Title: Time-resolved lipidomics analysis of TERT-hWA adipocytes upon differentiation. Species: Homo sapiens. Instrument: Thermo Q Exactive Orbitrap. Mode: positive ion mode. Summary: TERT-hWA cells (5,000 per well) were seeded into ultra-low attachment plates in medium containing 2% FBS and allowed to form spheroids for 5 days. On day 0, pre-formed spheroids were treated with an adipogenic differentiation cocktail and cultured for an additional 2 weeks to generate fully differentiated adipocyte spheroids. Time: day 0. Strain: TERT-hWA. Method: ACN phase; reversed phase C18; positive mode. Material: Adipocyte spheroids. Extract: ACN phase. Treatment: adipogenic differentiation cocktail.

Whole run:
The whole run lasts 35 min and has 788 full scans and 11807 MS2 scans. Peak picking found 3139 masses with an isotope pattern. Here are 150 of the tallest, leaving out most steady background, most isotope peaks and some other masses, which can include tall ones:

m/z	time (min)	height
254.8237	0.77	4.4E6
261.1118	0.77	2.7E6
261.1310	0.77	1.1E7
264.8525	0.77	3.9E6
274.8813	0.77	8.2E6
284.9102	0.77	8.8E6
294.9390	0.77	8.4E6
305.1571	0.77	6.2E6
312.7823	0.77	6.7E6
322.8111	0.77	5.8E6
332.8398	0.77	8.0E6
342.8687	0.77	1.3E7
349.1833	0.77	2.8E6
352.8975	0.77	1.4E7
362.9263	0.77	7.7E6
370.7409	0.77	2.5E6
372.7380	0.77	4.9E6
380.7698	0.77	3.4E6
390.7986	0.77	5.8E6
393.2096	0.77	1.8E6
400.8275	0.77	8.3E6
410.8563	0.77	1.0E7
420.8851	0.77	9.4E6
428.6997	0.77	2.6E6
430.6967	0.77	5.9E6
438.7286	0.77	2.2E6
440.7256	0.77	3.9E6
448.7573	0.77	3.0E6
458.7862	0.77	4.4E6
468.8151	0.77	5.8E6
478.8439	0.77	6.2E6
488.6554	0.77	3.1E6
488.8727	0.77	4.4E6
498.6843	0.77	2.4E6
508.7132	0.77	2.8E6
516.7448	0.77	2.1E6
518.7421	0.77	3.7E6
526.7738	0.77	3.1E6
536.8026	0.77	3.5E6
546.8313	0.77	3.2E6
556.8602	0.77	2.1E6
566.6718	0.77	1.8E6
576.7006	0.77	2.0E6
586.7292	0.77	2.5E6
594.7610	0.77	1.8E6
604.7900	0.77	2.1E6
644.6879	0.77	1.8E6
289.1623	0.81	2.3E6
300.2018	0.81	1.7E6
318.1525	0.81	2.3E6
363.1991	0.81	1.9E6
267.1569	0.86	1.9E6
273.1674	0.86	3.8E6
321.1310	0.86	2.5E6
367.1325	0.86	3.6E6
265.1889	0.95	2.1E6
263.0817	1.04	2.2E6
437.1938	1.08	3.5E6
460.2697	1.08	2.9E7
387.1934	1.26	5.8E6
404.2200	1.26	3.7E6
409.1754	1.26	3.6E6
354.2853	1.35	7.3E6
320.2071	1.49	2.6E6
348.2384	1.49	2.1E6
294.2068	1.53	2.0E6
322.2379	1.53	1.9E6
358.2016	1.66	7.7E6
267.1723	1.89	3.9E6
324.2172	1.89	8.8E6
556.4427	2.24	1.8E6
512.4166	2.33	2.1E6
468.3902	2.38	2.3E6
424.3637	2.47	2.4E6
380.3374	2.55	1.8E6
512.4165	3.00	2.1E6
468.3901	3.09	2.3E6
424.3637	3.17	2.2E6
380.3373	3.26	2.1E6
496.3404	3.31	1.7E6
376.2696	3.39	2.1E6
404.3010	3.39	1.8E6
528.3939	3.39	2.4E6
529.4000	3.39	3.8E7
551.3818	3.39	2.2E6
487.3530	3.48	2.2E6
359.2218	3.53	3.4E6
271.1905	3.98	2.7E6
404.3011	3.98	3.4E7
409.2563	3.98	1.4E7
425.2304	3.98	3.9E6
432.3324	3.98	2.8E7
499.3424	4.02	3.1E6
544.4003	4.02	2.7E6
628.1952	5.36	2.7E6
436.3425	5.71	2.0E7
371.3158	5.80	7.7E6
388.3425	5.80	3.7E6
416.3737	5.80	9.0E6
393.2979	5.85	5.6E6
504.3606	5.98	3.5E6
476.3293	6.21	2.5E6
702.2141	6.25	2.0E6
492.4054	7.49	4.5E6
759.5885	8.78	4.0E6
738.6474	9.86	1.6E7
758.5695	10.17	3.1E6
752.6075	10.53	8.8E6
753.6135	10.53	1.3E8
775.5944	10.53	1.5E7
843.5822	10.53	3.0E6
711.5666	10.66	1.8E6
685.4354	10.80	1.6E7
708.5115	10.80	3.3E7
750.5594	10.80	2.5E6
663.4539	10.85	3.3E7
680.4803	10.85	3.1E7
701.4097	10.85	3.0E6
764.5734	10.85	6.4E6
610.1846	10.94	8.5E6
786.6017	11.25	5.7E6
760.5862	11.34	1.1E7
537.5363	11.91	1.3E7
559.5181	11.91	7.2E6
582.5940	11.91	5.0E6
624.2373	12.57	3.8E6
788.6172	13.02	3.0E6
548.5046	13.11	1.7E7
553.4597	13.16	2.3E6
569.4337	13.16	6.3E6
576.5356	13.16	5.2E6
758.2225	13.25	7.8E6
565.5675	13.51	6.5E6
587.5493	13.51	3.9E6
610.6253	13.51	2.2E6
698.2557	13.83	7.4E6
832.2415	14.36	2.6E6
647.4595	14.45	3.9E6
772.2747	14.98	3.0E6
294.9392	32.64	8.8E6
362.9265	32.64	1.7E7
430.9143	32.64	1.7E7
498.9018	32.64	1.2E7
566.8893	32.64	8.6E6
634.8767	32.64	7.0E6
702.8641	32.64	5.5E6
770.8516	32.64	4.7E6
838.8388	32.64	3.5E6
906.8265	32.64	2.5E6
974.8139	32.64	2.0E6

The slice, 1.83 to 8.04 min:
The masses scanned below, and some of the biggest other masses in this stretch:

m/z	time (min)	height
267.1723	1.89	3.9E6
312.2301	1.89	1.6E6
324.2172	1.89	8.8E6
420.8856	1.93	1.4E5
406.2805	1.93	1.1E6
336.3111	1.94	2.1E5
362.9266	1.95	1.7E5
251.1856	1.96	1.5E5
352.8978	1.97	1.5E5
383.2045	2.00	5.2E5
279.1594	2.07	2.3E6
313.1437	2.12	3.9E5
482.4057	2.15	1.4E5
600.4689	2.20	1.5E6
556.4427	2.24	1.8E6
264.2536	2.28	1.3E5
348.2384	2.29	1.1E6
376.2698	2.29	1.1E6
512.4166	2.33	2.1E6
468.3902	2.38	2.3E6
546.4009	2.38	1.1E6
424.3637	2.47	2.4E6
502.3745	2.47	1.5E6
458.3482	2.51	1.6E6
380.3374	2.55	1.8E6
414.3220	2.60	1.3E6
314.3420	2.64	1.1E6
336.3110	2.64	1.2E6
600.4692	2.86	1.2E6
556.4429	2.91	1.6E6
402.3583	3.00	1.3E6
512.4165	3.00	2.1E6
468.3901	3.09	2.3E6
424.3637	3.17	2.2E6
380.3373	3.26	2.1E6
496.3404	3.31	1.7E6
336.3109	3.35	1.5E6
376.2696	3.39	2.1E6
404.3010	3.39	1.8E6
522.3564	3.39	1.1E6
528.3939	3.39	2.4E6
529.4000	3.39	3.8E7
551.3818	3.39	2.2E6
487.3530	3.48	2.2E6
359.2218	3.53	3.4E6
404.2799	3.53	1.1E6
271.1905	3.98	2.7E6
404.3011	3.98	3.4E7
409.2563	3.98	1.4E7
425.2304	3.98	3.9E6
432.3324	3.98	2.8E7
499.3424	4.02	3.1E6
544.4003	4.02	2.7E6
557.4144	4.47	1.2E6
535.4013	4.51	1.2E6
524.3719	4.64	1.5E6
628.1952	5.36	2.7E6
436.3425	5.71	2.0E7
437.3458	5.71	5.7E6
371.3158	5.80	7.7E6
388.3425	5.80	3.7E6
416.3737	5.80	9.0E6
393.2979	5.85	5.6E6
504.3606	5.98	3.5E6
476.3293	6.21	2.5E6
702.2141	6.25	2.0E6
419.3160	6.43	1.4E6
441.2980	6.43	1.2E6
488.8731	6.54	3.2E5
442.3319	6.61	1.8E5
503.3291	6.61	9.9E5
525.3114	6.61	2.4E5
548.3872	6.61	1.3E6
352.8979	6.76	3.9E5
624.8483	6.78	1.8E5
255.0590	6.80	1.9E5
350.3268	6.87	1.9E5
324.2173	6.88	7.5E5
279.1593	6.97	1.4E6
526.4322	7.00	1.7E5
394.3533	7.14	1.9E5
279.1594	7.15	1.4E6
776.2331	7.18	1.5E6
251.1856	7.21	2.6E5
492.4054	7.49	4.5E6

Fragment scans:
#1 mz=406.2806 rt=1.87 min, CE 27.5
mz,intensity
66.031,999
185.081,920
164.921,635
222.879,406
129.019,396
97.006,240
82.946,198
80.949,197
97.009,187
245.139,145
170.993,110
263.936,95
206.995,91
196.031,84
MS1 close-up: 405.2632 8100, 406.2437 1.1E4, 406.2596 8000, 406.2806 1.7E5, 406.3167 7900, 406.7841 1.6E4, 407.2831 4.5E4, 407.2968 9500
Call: Ion formula C20H40NO7+; adduct and structure open. This scan alone may not settle the call.

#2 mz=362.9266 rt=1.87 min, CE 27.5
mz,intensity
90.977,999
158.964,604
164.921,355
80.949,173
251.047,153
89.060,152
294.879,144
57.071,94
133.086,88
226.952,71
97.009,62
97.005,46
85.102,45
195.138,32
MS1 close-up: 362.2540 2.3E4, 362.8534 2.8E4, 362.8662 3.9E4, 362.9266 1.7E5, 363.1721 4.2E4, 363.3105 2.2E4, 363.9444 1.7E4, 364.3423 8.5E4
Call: Likely salt cluster ion.

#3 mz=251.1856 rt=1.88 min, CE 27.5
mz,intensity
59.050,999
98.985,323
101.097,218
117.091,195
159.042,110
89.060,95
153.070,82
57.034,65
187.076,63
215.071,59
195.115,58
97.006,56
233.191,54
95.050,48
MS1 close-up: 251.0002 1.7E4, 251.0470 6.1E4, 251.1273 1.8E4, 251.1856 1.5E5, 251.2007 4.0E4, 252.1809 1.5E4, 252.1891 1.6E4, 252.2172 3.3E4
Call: C12H27O5+; most likely C12H26O5 as [M+H]+. No structure assigned.
Annotated peaks:
  m/z 57.034 C3H5O+
  m/z 59.050 C3H7O+
  m/z 89.060 C4H9O2+
  m/z 95.050 C6H7O+
  m/z 101.097 C6H13O+
  m/z 117.091 C6H13O2+
Structure candidates for C12H26O5 [M+H]+, most likely first:
  Tetrapropylene glycol, CC(O)COC(C)COC(C)COC(C)CO (0.31)
  1-[2-[2-(2-hydroxypropoxy)propoxy]propoxy]propan-2-ol, CC(O)COCC(C)OCC(C)OCC(C)O (0.06)
  3-[3-[3-(3-hydroxypropoxy)propoxy]propoxy]propan-1-ol, OCCCOCCCOCCCOCCCO (0.05)
  CC(O)COC(C)COCC(C)OCC(C)O (0.03)
  something else (0.55)

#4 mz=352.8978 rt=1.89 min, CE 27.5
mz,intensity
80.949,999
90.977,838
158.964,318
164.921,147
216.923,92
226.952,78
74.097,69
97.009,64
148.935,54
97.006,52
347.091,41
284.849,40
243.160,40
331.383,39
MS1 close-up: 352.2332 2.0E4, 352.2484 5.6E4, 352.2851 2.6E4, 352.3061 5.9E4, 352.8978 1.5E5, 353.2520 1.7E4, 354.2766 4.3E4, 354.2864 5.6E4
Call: Likely inorganic or metal-containing ion.

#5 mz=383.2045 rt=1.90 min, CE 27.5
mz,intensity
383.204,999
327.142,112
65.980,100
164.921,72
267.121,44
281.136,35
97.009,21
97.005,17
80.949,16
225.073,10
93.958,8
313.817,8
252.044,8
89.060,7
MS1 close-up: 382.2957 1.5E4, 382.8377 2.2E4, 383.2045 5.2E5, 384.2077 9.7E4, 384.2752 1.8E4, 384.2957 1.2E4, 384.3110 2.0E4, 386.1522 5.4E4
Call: Tentatively Tributyl citrate, CCCCOC(=O)CC(O)(CC(=O)OCCCC)C(=O)OCCCC or a related isomer (C18H32O7, [M+Na]+).

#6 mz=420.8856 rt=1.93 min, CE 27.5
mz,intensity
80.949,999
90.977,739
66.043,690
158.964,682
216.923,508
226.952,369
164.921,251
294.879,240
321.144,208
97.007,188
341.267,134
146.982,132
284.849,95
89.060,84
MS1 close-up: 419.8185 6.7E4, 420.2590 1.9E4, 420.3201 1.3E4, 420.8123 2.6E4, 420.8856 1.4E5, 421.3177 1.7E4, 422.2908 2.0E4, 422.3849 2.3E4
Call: Likely inorganic or metal-containing ion.

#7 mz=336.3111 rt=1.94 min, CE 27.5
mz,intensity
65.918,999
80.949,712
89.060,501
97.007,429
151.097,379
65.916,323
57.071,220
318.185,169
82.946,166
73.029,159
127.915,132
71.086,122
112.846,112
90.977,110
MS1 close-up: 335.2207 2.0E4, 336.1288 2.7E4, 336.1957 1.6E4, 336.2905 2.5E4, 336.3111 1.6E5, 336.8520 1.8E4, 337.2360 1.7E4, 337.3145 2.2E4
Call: Best ion formula, uncertain: C18H42NO4+. This scan alone may not settle the call. Some main peaks are unassigned, so the spectrum may be mixed.

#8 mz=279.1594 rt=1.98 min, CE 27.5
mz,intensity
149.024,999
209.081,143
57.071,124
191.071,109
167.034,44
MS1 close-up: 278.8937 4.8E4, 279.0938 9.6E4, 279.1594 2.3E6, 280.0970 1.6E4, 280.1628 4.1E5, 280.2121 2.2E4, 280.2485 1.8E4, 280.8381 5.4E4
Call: C16H23O4+; most likely C16H22O4 as [M+H]+. No structure assigned. Likely class: Benzene and substituted derivatives.
Annotated peaks:
  m/z 57.071 C4H9+
  m/z 149.024 C8H5O3+
  m/z 167.034 C8H7O4+
  m/z 191.071 C11H11O3+ (loss of C5H12O)
  m/z 209.081 C11H13O4+ (loss of C5H10)
Structure candidates for C16H22O4 [M+H]+, most likely first:
  2-O-pentan-2-yl 1-O-propyl benzene-1,2-dicarboxylate, CCCOC(=O)c1ccccc1C(=O)OC(C)CCC (0.06)
  Dibutyl phthalate, CCCCOC(=O)c1ccccc1C(=O)OCCCC (0.04)
  Diisobutyl phthalate, CC(C)COC(=O)c1ccccc1C(=O)OCC(C)C (0.03)
  something else (0.87)

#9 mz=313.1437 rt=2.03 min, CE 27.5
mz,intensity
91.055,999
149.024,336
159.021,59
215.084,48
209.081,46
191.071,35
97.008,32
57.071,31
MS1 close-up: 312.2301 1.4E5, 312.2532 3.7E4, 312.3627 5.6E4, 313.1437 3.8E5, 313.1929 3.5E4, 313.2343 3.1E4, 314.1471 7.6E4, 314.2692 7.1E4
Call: Ion formula C19H21O4+; adduct and structure open. Likely class: Benzene and substituted derivatives. May be an in-source fragment.
Annotated peaks:
  m/z 91.055 C7H7+
  m/z 149.024 C8H5O3+
  m/z 209.081 C11H13O4+

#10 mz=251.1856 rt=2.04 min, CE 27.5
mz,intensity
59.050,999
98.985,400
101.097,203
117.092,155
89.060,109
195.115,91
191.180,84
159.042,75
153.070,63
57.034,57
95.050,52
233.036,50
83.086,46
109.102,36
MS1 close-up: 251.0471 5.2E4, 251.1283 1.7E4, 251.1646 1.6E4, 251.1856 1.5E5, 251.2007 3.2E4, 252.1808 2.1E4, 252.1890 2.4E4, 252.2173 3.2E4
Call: C12H27O5+; most likely C12H26O5 as [M+H]+. No structure assigned. Likely class: Organooxygen compounds.
Annotated peaks:
  m/z 57.034 C3H5O+
  m/z 59.050 C3H7O+
  m/z 83.086 C6H11+
  m/z 89.060 C4H9O2+
  m/z 95.050 C6H7O+
  m/z 101.097 C6H13O+
  m/z 117.092 C6H13O2+
Structure candidates for C12H26O5 [M+H]+, most likely first:
  Tetrapropylene glycol, CC(O)COC(C)COC(C)COC(C)CO (0.31)
  1-[2-[2-(2-hydroxypropoxy)propoxy]propoxy]propan-2-ol, CC(O)COCC(C)OCC(C)OCC(C)O (0.06)
  3-[3-[3-(3-hydroxypropoxy)propoxy]propoxy]propan-1-ol, OCCCOCCCOCCCOCCCO (0.05)
  CC(O)COC(C)COCC(C)OCC(C)O (0.03)
  something else (0.55)

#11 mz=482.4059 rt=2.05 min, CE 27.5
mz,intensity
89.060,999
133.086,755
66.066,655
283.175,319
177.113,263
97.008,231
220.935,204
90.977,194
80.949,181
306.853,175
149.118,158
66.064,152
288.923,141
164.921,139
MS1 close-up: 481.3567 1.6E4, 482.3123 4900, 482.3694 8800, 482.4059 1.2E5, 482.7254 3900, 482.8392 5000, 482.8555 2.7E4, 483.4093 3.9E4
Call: C25H56NO7+; most likely C25H52O7 as [M+NH4]+. No structure assigned.
Annotated peaks:
  m/z 149.118 C7H17O3+
  m/z 283.175 C12H27O7+
Structure candidates for C25H52O7 [M+NH4]+, most likely first:
  CCCCCCCCCCCCCOCCOCCOCCOCCOCCOCCO (0.13)
  CCCCCCCCCCCC(C)OCCOCCOCCOCCOCCOCCO (in silico) (0.06)
  something else (0.81)

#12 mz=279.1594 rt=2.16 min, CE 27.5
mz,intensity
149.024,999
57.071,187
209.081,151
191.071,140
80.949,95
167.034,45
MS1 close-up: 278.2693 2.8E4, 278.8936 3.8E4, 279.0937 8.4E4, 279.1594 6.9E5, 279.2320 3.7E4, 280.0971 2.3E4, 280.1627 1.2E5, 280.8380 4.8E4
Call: C16H23O4+; most likely C16H22O4 as [M+H]+. No structure assigned. Likely class: Benzene and substituted derivatives.
Annotated peaks:
  m/z 57.071 C4H9+
  m/z 149.024 C8H5O3+
  m/z 167.034 C8H7O4+
  m/z 191.071 C11H11O3+ (loss of C5H12O)
  m/z 209.081 C11H13O4+ (loss of C5H10)
Structure candidates for C16H22O4 [M+H]+, most likely first:
  2-O-pentan-2-yl 1-O-propyl benzene-1,2-dicarboxylate, CCCOC(=O)c1ccccc1C(=O)OC(C)CCC (0.06)
  Dibutyl phthalate, CCCCOC(=O)c1ccccc1C(=O)OCCCC (0.04)
  Diisobutyl phthalate, CC(C)COC(=O)c1ccccc1C(=O)OCC(C)C (0.03)
  something else (0.87)

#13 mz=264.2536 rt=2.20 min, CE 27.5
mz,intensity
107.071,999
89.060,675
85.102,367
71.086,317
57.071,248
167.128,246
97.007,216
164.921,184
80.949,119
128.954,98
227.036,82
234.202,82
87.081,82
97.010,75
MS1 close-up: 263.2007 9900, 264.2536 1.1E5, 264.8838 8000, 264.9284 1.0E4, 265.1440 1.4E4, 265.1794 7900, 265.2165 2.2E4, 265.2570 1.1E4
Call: C14H34NO3+; most likely C14H30O3 as [M+NH4]+. No structure assigned. Likely class: Organooxygen compounds.
Annotated peaks:
  m/z 57.071 C4H9+
  m/z 71.086 C5H11+
  m/z 85.102 C6H13+
  m/z 87.081 C5H11O+
  m/z 107.071 C4H11O3+
Structure candidates for C14H30O3 [M+NH4]+, most likely first:
  2-(2-decoxyethoxy)ethanol, CCCCCCCCCCOCCOCCO (0.49)
  2-[2-(8-methylnonoxy)ethoxy]ethanol, CC(C)CCCCCCCOCCOCCO (0.09)
  2-[2-(7-methylnonoxy)ethoxy]ethanol, CCC(C)CCCCCCOCCOCCO (0.05)
  2-[2-(3-methylnonoxy)ethoxy]ethanol, CCCCCCC(C)CCOCCOCCO (0.04)
  something else (0.33)

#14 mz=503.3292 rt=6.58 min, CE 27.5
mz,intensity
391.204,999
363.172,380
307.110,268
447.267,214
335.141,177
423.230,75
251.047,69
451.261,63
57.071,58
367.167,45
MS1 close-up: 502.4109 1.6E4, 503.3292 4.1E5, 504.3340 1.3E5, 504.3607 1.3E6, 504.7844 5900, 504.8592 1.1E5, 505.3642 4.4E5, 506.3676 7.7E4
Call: Tentatively bis(2,4-ditert-butylphenyl) ethyl phosphate, CCOP(=O)(Oc1ccc(C(C)(C)C)cc1C(C)(C)C)Oc1ccc(C(C)(C)C)cc1C(C)(C)C (C30H47O4P, [M+H]+). Likely class: Organic phosphoric acids and derivatives.
Annotated peaks:
  m/z 57.071 C4H9+
  m/z 251.047 C12H12O4P+
  m/z 307.110 C16H20O4P+
  m/z 335.141 C18H24O4P+
  m/z 363.172 C20H28O4P+
  m/z 391.204 C22H32O4P+
  m/z 447.267 C26H40O4P+ (loss of C4H8)
Structure candidates for C30H47O4P [M+H]+, most likely first:
  bis(2,4-ditert-butylphenyl) ethyl phosphate, CCOP(=O)(Oc1ccc(C(C)(C)C)cc1C(C)(C)C)Oc1ccc(C(C)(C)C)cc1C(C)(C)C (0.66)
  something else (0.34)

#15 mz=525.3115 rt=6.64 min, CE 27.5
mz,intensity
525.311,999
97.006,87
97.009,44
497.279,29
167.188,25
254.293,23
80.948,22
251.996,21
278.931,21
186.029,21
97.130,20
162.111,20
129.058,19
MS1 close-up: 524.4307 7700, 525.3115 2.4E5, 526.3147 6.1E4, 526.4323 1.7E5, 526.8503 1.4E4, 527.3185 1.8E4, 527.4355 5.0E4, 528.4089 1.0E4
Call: Comes out with scan 14, and the two masses fit one molecule, C30H47O4P, as [M+H]+ there and [M+Na]+ here. So this ion is probably C30H47NaO4P+.

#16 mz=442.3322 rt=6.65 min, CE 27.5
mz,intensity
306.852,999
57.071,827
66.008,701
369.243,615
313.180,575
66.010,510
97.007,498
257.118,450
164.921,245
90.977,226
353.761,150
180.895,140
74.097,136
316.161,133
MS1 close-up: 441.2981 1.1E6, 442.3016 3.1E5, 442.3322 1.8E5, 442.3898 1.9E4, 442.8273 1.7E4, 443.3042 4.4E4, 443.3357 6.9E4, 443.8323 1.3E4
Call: Best ion formula, uncertain: C28H44NO3+. This scan alone may not settle the call. The spectrum may be mixed.

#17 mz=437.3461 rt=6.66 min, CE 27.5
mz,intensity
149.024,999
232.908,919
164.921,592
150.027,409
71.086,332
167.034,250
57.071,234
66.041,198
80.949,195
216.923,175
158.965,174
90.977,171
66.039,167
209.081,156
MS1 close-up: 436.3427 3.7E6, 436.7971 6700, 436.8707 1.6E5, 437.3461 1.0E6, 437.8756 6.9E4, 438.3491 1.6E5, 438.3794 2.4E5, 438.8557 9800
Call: Ion formula C26H46NO4+; adduct and structure open. What was isolated is the M+1 isotope of that ion.

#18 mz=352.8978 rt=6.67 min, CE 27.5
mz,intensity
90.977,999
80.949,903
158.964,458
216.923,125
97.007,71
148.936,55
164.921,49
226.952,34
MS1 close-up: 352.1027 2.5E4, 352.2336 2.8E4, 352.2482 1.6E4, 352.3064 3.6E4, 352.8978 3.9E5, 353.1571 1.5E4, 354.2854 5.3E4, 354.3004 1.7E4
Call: Likely inorganic or metal-containing ion.

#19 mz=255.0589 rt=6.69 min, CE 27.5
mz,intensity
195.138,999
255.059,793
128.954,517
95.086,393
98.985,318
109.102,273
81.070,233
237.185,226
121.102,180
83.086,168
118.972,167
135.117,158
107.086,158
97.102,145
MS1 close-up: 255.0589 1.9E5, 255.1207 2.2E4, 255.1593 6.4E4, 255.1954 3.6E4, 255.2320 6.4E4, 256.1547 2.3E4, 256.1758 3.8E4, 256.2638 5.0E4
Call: Formula: undetermined. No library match. The spectrum may be mixed.

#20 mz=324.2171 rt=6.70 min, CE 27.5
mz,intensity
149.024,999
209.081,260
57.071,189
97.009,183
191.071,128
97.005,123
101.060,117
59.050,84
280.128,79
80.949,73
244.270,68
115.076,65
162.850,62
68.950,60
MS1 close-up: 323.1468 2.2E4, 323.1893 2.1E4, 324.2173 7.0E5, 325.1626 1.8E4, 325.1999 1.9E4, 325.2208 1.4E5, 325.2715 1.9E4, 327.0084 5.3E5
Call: C18H30NO4+; most likely C18H26O4 as [M+NH4]+. No structure assigned. Likely class: Benzene and substituted derivatives. This scan alone may not settle the call.
Annotated peaks:
  m/z 57.071 C4H9+
  m/z 59.050 C3H7O+
  m/z 101.060 C5H9O2+
  m/z 115.076 C6H11O2+
  m/z 149.024 C8H5O3+
  m/z 209.081 C11H13O4+

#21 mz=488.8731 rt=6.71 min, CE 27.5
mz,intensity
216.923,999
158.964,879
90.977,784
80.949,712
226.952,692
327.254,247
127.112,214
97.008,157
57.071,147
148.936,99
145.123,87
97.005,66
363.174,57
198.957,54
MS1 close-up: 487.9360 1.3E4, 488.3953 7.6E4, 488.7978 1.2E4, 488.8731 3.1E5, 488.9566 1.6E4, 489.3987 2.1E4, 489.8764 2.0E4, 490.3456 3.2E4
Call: Likely inorganic or metal-containing ion.

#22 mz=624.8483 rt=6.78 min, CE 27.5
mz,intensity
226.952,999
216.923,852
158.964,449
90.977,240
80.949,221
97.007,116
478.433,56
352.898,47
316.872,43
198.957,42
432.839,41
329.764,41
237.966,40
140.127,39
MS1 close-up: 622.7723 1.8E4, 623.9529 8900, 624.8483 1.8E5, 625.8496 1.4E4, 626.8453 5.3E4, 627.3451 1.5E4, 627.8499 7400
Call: Likely inorganic or metal-containing ion.

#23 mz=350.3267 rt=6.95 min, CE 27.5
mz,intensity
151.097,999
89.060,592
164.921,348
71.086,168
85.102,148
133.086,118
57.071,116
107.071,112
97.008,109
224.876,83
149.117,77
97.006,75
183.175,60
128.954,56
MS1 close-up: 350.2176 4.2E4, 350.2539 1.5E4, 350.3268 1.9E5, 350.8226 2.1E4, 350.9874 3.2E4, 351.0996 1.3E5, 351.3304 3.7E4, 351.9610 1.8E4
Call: C19H44NO4+; most likely C19H40O4 as [M+NH4]+. No structure assigned. Likely class: Organooxygen compounds.
Annotated peaks:
  m/z 57.071 C4H9+
  m/z 71.086 C5H11+
  m/z 85.102 C6H13+
  m/z 107.071 C4H11O3+
  m/z 149.117 C7H17O3+
  m/z 151.097 C6H15O4+
  m/z 183.175 C12H23O+
Structure candidates for C19H40O4 [M+NH4]+, most likely first:
  2-[2-(2-tridecoxyethoxy)ethoxy]ethanol, CCCCCCCCCCCCCOCCOCCOCCO (0.49)
  2-[2-(2-tridecan-2-yloxyethoxy)ethoxy]ethanol, CCCCCCCCCCCC(C)OCCOCCOCCO (0.05)
  something else (0.46)

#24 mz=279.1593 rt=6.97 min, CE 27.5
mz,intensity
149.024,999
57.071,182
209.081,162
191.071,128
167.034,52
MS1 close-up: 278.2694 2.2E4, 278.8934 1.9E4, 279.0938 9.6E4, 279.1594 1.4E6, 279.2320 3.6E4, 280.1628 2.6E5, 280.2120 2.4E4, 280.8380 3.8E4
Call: C16H23O4+; most likely C16H22O4 as [M+H]+. No structure assigned.
Annotated peaks:
  m/z 57.071 C4H9+
  m/z 149.024 C8H5O3+
  m/z 167.034 C8H7O4+
  m/z 191.071 C11H11O3+ (loss of C5H12O)
  m/z 209.081 C11H13O4+ (loss of C5H10)
Structure candidates for C16H22O4 [M+H]+, most likely first:
  2-O-pentan-2-yl 1-O-propyl benzene-1,2-dicarboxylate, CCCOC(=O)c1ccccc1C(=O)OC(C)CCC (0.06)
  Dibutyl phthalate, CCCCOC(=O)c1ccccc1C(=O)OCCCC (0.04)
  Diisobutyl phthalate, CC(C)COC(=O)c1ccccc1C(=O)OCC(C)C (0.03)
  something else (0.87)

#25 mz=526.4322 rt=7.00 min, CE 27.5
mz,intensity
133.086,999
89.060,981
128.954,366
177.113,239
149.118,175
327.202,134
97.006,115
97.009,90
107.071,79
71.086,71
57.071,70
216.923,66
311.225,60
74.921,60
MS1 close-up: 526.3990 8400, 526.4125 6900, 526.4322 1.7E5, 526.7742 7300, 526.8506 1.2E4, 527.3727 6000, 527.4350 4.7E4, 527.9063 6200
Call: C27H60NO8+; most likely C27H56O8 as [M+NH4]+. No structure assigned. Likely class: Organooxygen compounds.
Annotated peaks:
  m/z 57.071 C4H9+
  m/z 71.086 C5H11+
  m/z 107.071 C4H11O3+
  m/z 149.118 C7H17O3+
  m/z 327.202 C14H31O8+
Structure candidates for C27H56O8 [M+NH4]+, most likely first:
  CCCCCCCCCCCCCOCCOCCOCCOCCOCCOCCOCCO (0.27)
  CC(C)CCCCCCCCCCOCCOCCOCCOCCOCCOCCOCCO (0.07)
  CCCCCCCCCCCC(C)OCCOCCOCCOCCOCCOCCOCCO (in silico) (0.04)
  something else (0.62)

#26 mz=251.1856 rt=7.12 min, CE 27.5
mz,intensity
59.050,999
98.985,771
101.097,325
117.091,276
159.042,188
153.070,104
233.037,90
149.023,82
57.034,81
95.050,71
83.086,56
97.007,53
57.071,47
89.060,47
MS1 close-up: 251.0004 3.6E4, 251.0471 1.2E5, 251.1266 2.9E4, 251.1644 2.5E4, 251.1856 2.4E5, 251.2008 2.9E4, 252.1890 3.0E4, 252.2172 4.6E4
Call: C12H27O5+; most likely C12H26O5 as [M+H]+. No structure assigned. Likely class: Organooxygen compounds.
Annotated peaks:
  m/z 57.034 C3H5O+
  m/z 57.071 C4H9+
  m/z 59.050 C3H7O+
  m/z 83.086 C6H11+
  m/z 89.060 C4H9O2+
  m/z 95.050 C6H7O+
  m/z 101.097 C6H13O+
  m/z 117.091 C6H13O2+
Structure candidates for C12H26O5 [M+H]+, most likely first:
  Tetrapropylene glycol, CC(O)COC(C)COC(C)COC(C)CO (0.31)
  1-[2-[2-(2-hydroxypropoxy)propoxy]propoxy]propan-2-ol, CC(O)COCC(C)OCC(C)OCC(C)O (0.06)
  3-[3-[3-(3-hydroxypropoxy)propoxy]propoxy]propan-1-ol, OCCCOCCCOCCCOCCCO (0.05)
  CC(O)COC(C)COCC(C)OCC(C)O (0.03)
  something else (0.55)

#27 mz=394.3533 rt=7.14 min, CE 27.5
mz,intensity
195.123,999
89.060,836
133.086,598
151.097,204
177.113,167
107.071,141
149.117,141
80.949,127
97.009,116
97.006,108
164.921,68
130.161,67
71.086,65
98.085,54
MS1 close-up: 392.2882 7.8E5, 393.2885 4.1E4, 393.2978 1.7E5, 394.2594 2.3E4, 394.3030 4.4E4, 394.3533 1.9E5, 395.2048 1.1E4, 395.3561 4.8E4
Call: C21H48NO5+; most likely C21H44O5 as [M+NH4]+. No structure assigned. Likely class: Organooxygen compounds.
Annotated peaks:
  m/z 71.086 C5H11+
  m/z 107.071 C4H11O3+
  m/z 149.117 C7H17O3+
  m/z 151.097 C6H15O4+
  m/z 195.123 C8H19O5+
Structure candidates for C21H44O5 [M+NH4]+, most likely first:
  2-[2-[2-(2-tridecoxyethoxy)ethoxy]ethoxy]ethanol, CCCCCCCCCCCCCOCCOCCOCCOCCO (0.13)
  2-[2-[2-(2-tridecan-7-yloxyethoxy)ethoxy]ethoxy]ethanol, CCCCCCC(CCCCCC)OCCOCCOCCOCCO (0.06)
  CCCCCCCCCCCC(C)OCCOCCOCCOCCO (in silico) (0.04)
  something else (0.77)

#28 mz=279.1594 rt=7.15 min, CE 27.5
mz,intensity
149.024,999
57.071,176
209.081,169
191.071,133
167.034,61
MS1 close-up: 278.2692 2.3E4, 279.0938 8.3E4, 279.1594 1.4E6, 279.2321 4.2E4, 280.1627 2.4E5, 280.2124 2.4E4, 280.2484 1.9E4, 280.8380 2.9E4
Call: C16H23O4+; most likely C16H22O4 as [M+H]+. No structure assigned. Likely class: Benzene and substituted derivatives.
Annotated peaks:
  m/z 57.071 C4H9+
  m/z 149.024 C8H5O3+
  m/z 167.034 C8H7O4+
  m/z 191.071 C11H11O3+ (loss of C5H12O)
  m/z 209.081 C11H13O4+ (loss of C5H10)
Structure candidates for C16H22O4 [M+H]+, most likely first:
  2-O-pentan-2-yl 1-O-propyl benzene-1,2-dicarboxylate, CCCOC(=O)c1ccccc1C(=O)OC(C)CCC (0.06)
  Dibutyl phthalate, CCCCOC(=O)c1ccccc1C(=O)OCCCC (0.04)
  Diisobutyl phthalate, CC(C)COC(=O)c1ccccc1C(=O)OCC(C)C (0.03)
  something else (0.87)

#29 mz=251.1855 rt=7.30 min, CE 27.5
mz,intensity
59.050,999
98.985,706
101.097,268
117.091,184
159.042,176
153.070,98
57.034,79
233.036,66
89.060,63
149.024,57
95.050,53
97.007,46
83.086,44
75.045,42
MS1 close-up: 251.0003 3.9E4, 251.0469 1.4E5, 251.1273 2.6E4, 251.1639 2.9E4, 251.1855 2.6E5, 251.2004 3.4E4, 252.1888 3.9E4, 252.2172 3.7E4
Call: C12H27O5+; most likely C12H26O5 as [M+H]+. No structure assigned. Likely class: Organooxygen compounds.
Annotated peaks:
  m/z 57.034 C3H5O+
  m/z 59.050 C3H7O+
  m/z 75.045 C3H7O2+
  m/z 83.086 C6H11+
  m/z 89.060 C4H9O2+
  m/z 95.050 C6H7O+
  m/z 101.097 C6H13O+
  m/z 117.091 C6H13O2+
Structure candidates for C12H26O5 [M+H]+, most likely first:
  Tetrapropylene glycol, CC(O)COC(C)COC(C)COC(C)CO (0.31)
  1-[2-[2-(2-hydroxypropoxy)propoxy]propoxy]propan-2-ol, CC(O)COCC(C)OCC(C)OCC(C)O (0.06)
  3-[3-[3-(3-hydroxypropoxy)propoxy]propoxy]propan-1-ol, OCCCOCCCOCCCOCCCO (0.05)
  CC(O)COC(C)COCC(C)OCC(C)O (0.03)
  something else (0.55)

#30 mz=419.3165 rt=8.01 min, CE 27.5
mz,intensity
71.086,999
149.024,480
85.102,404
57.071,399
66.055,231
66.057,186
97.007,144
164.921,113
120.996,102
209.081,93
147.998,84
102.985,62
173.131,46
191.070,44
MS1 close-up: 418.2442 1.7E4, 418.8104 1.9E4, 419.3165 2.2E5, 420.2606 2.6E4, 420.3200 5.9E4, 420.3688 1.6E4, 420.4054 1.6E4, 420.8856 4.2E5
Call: Best ion formula, uncertain: C26H43O4+. Another ion of the same compound would help confirm this.
Annotated peaks:
  m/z 57.071 C4H9+
  m/z 71.086 C5H11+
  m/z 85.102 C6H13+
  m/z 149.024 C8H5O3+
  m/z 191.070 C11H11O3+
  m/z 209.081 C11H13O4+

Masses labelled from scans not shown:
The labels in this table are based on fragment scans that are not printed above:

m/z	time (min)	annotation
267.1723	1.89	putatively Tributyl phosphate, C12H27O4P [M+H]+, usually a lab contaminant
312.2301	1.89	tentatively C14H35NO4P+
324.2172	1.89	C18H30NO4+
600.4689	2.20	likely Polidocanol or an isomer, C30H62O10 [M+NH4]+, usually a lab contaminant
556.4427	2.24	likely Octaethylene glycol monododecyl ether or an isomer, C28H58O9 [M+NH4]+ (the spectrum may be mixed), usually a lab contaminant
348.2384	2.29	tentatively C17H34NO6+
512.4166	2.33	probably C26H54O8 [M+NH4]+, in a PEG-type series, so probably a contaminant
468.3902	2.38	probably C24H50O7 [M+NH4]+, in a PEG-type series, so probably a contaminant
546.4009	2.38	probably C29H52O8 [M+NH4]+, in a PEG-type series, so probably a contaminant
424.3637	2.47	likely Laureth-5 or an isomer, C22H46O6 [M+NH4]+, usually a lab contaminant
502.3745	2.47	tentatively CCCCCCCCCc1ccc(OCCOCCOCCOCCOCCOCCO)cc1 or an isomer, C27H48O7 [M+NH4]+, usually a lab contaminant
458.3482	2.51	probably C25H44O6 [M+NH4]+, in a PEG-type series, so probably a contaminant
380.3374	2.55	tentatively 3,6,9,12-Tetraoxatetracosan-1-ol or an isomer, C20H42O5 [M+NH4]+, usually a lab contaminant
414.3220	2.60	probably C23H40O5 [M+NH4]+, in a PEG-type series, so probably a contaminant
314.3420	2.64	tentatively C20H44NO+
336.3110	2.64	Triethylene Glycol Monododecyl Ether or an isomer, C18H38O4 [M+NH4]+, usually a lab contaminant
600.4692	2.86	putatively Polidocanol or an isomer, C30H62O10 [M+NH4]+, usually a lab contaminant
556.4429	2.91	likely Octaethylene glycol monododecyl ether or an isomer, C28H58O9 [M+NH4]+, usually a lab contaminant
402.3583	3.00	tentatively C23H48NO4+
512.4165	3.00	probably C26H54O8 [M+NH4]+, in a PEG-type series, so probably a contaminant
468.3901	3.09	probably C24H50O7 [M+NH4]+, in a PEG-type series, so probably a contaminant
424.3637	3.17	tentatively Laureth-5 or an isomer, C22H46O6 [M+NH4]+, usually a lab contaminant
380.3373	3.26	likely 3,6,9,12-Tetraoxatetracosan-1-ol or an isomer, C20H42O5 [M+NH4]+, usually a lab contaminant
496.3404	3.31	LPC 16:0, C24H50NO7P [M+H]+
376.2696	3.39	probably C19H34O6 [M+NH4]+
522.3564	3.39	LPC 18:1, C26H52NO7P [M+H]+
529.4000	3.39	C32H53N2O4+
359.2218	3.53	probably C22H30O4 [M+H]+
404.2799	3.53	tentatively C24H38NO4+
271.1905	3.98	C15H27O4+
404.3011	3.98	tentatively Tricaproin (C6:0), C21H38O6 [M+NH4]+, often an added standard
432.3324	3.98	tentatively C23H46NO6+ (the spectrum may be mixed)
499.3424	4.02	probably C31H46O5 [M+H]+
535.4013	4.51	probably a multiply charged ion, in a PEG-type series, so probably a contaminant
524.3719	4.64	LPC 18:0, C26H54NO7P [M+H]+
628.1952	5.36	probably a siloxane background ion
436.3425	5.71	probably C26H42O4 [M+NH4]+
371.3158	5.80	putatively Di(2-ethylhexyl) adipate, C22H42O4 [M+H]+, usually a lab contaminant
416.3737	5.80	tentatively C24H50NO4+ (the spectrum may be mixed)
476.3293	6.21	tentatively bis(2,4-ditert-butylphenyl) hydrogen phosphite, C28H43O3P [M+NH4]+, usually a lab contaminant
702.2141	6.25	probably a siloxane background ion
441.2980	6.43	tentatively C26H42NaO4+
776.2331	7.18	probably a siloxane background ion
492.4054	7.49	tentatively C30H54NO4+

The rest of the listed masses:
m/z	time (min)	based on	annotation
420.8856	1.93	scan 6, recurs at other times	probably an inorganic or metal-containing ion (perhaps background, or a peak's tail)
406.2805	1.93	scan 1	probably C20H40NO7+
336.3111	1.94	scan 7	tentatively C18H42NO4+ (the spectrum may be mixed)
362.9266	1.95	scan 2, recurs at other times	probably a salt cluster ion (perhaps background, or a peak's tail)
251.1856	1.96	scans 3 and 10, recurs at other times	probably C12H26O5 [M+H]+ (perhaps background, or a peak's tail)
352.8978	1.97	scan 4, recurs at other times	probably an inorganic or metal-containing ion (perhaps background, or a peak's tail)
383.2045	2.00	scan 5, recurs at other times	tentatively Tributyl citrate or an isomer, C18H32O7 [M+Na]+, usually a lab contaminant (perhaps background, or a peak's tail)
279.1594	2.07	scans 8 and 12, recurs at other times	probably C16H22O4 [M+H]+ (perhaps background, or a peak's tail)
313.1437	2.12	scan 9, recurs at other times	C19H21O4+ (perhaps background, or a peak's tail)
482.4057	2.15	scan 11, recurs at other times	probably C25H52O7 [M+NH4]+ (perhaps background, or a peak's tail)
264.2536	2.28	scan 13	probably C14H30O3 [M+NH4]+
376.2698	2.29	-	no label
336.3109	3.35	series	probably a PEG-type polymer or detergent, one of a series 44.026 Da apart in neutral mass
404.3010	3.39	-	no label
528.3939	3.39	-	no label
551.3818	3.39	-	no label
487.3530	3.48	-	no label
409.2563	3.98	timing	probably [M+Na]+ of the molecule that gives 404.3011 (tentatively Tricaproin (C6:0)), often an added standard
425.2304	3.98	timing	probably [M+K]+ of the molecule that gives 404.3011 (tentatively Tricaproin (C6:0)), often an added standard
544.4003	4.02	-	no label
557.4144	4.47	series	probably a PEG-type polymer or detergent, one of a series 44.026 Da apart in neutral mass
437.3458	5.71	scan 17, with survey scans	probably an isotope peak of 436.3425
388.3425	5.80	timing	probably [M+NH4]+ of the molecule that gives 371.3158 (putatively Di(2-ethylhexyl) adipate), usually a lab contaminant
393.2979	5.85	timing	probably [M+Na]+ of the molecule that gives 371.3158 (putatively Di(2-ethylhexyl) adipate), usually a lab contaminant
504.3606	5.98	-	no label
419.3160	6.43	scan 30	tentatively C26H43O4+
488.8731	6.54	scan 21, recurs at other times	probably an inorganic or metal-containing ion (perhaps background, or a peak's tail)
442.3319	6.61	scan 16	tentatively C28H44NO3+ (the spectrum may be mixed)
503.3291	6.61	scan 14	tentatively bis(2,4-ditert-butylphenyl) ethyl phosphate, C30H47O4P [M+H]+, usually a lab contaminant
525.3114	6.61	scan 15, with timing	probably [M+Na]+ of the molecule that gives 503.3291 (tentatively bis(2,4-ditert-butylphenyl) ethyl phosphate), usually a lab contaminant
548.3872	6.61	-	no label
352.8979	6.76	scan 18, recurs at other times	probably an inorganic or metal-containing ion (perhaps background, or a peak's tail)
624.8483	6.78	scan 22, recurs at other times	probably an inorganic or metal-containing ion (perhaps background, or a peak's tail)
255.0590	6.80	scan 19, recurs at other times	no label (perhaps background, or a peak's tail)
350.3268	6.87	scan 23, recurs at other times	probably C19H40O4 [M+NH4]+ (perhaps background, or a peak's tail)
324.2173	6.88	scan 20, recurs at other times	probably C18H26O4 [M+NH4]+ (perhaps background, or a peak's tail)
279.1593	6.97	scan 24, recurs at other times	probably C16H22O4 [M+H]+ (perhaps background, or a peak's tail)
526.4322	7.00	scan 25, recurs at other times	probably C27H56O8 [M+NH4]+ (perhaps background, or a peak's tail)
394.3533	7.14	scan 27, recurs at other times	probably C21H44O5 [M+NH4]+ (perhaps background, or a peak's tail)
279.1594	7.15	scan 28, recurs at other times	probably C16H22O4 [M+H]+ (perhaps background, or a peak's tail)
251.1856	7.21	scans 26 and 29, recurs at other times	probably C12H26O5 [M+H]+ (perhaps background, or a peak's tail)

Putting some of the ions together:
- At 3.98 min, 3 masses probably come from one molecule, tentatively Tricaproin (C6:0) (C21H38O6), often an added standard: 404.3011 [M+NH4]+, 409.2563 [M+Na]+ and 425.2304 [M+K]+.
- At 5.80 min, 3 masses probably come from one molecule, putatively Di(2-ethylhexyl) adipate (C22H42O4), usually a lab contaminant: 371.3158 [M+H]+, 393.2979 [M+Na]+ and 388.3425 [M+NH4]+.
- At 6.61 min, 2 masses probably come from one molecule, tentatively bis(2,4-ditert-butylphenyl) ethyl phosphate (C30H47O4P), usually a lab contaminant: 503.3291 [M+H]+ and 525.3114 [M+Na]+.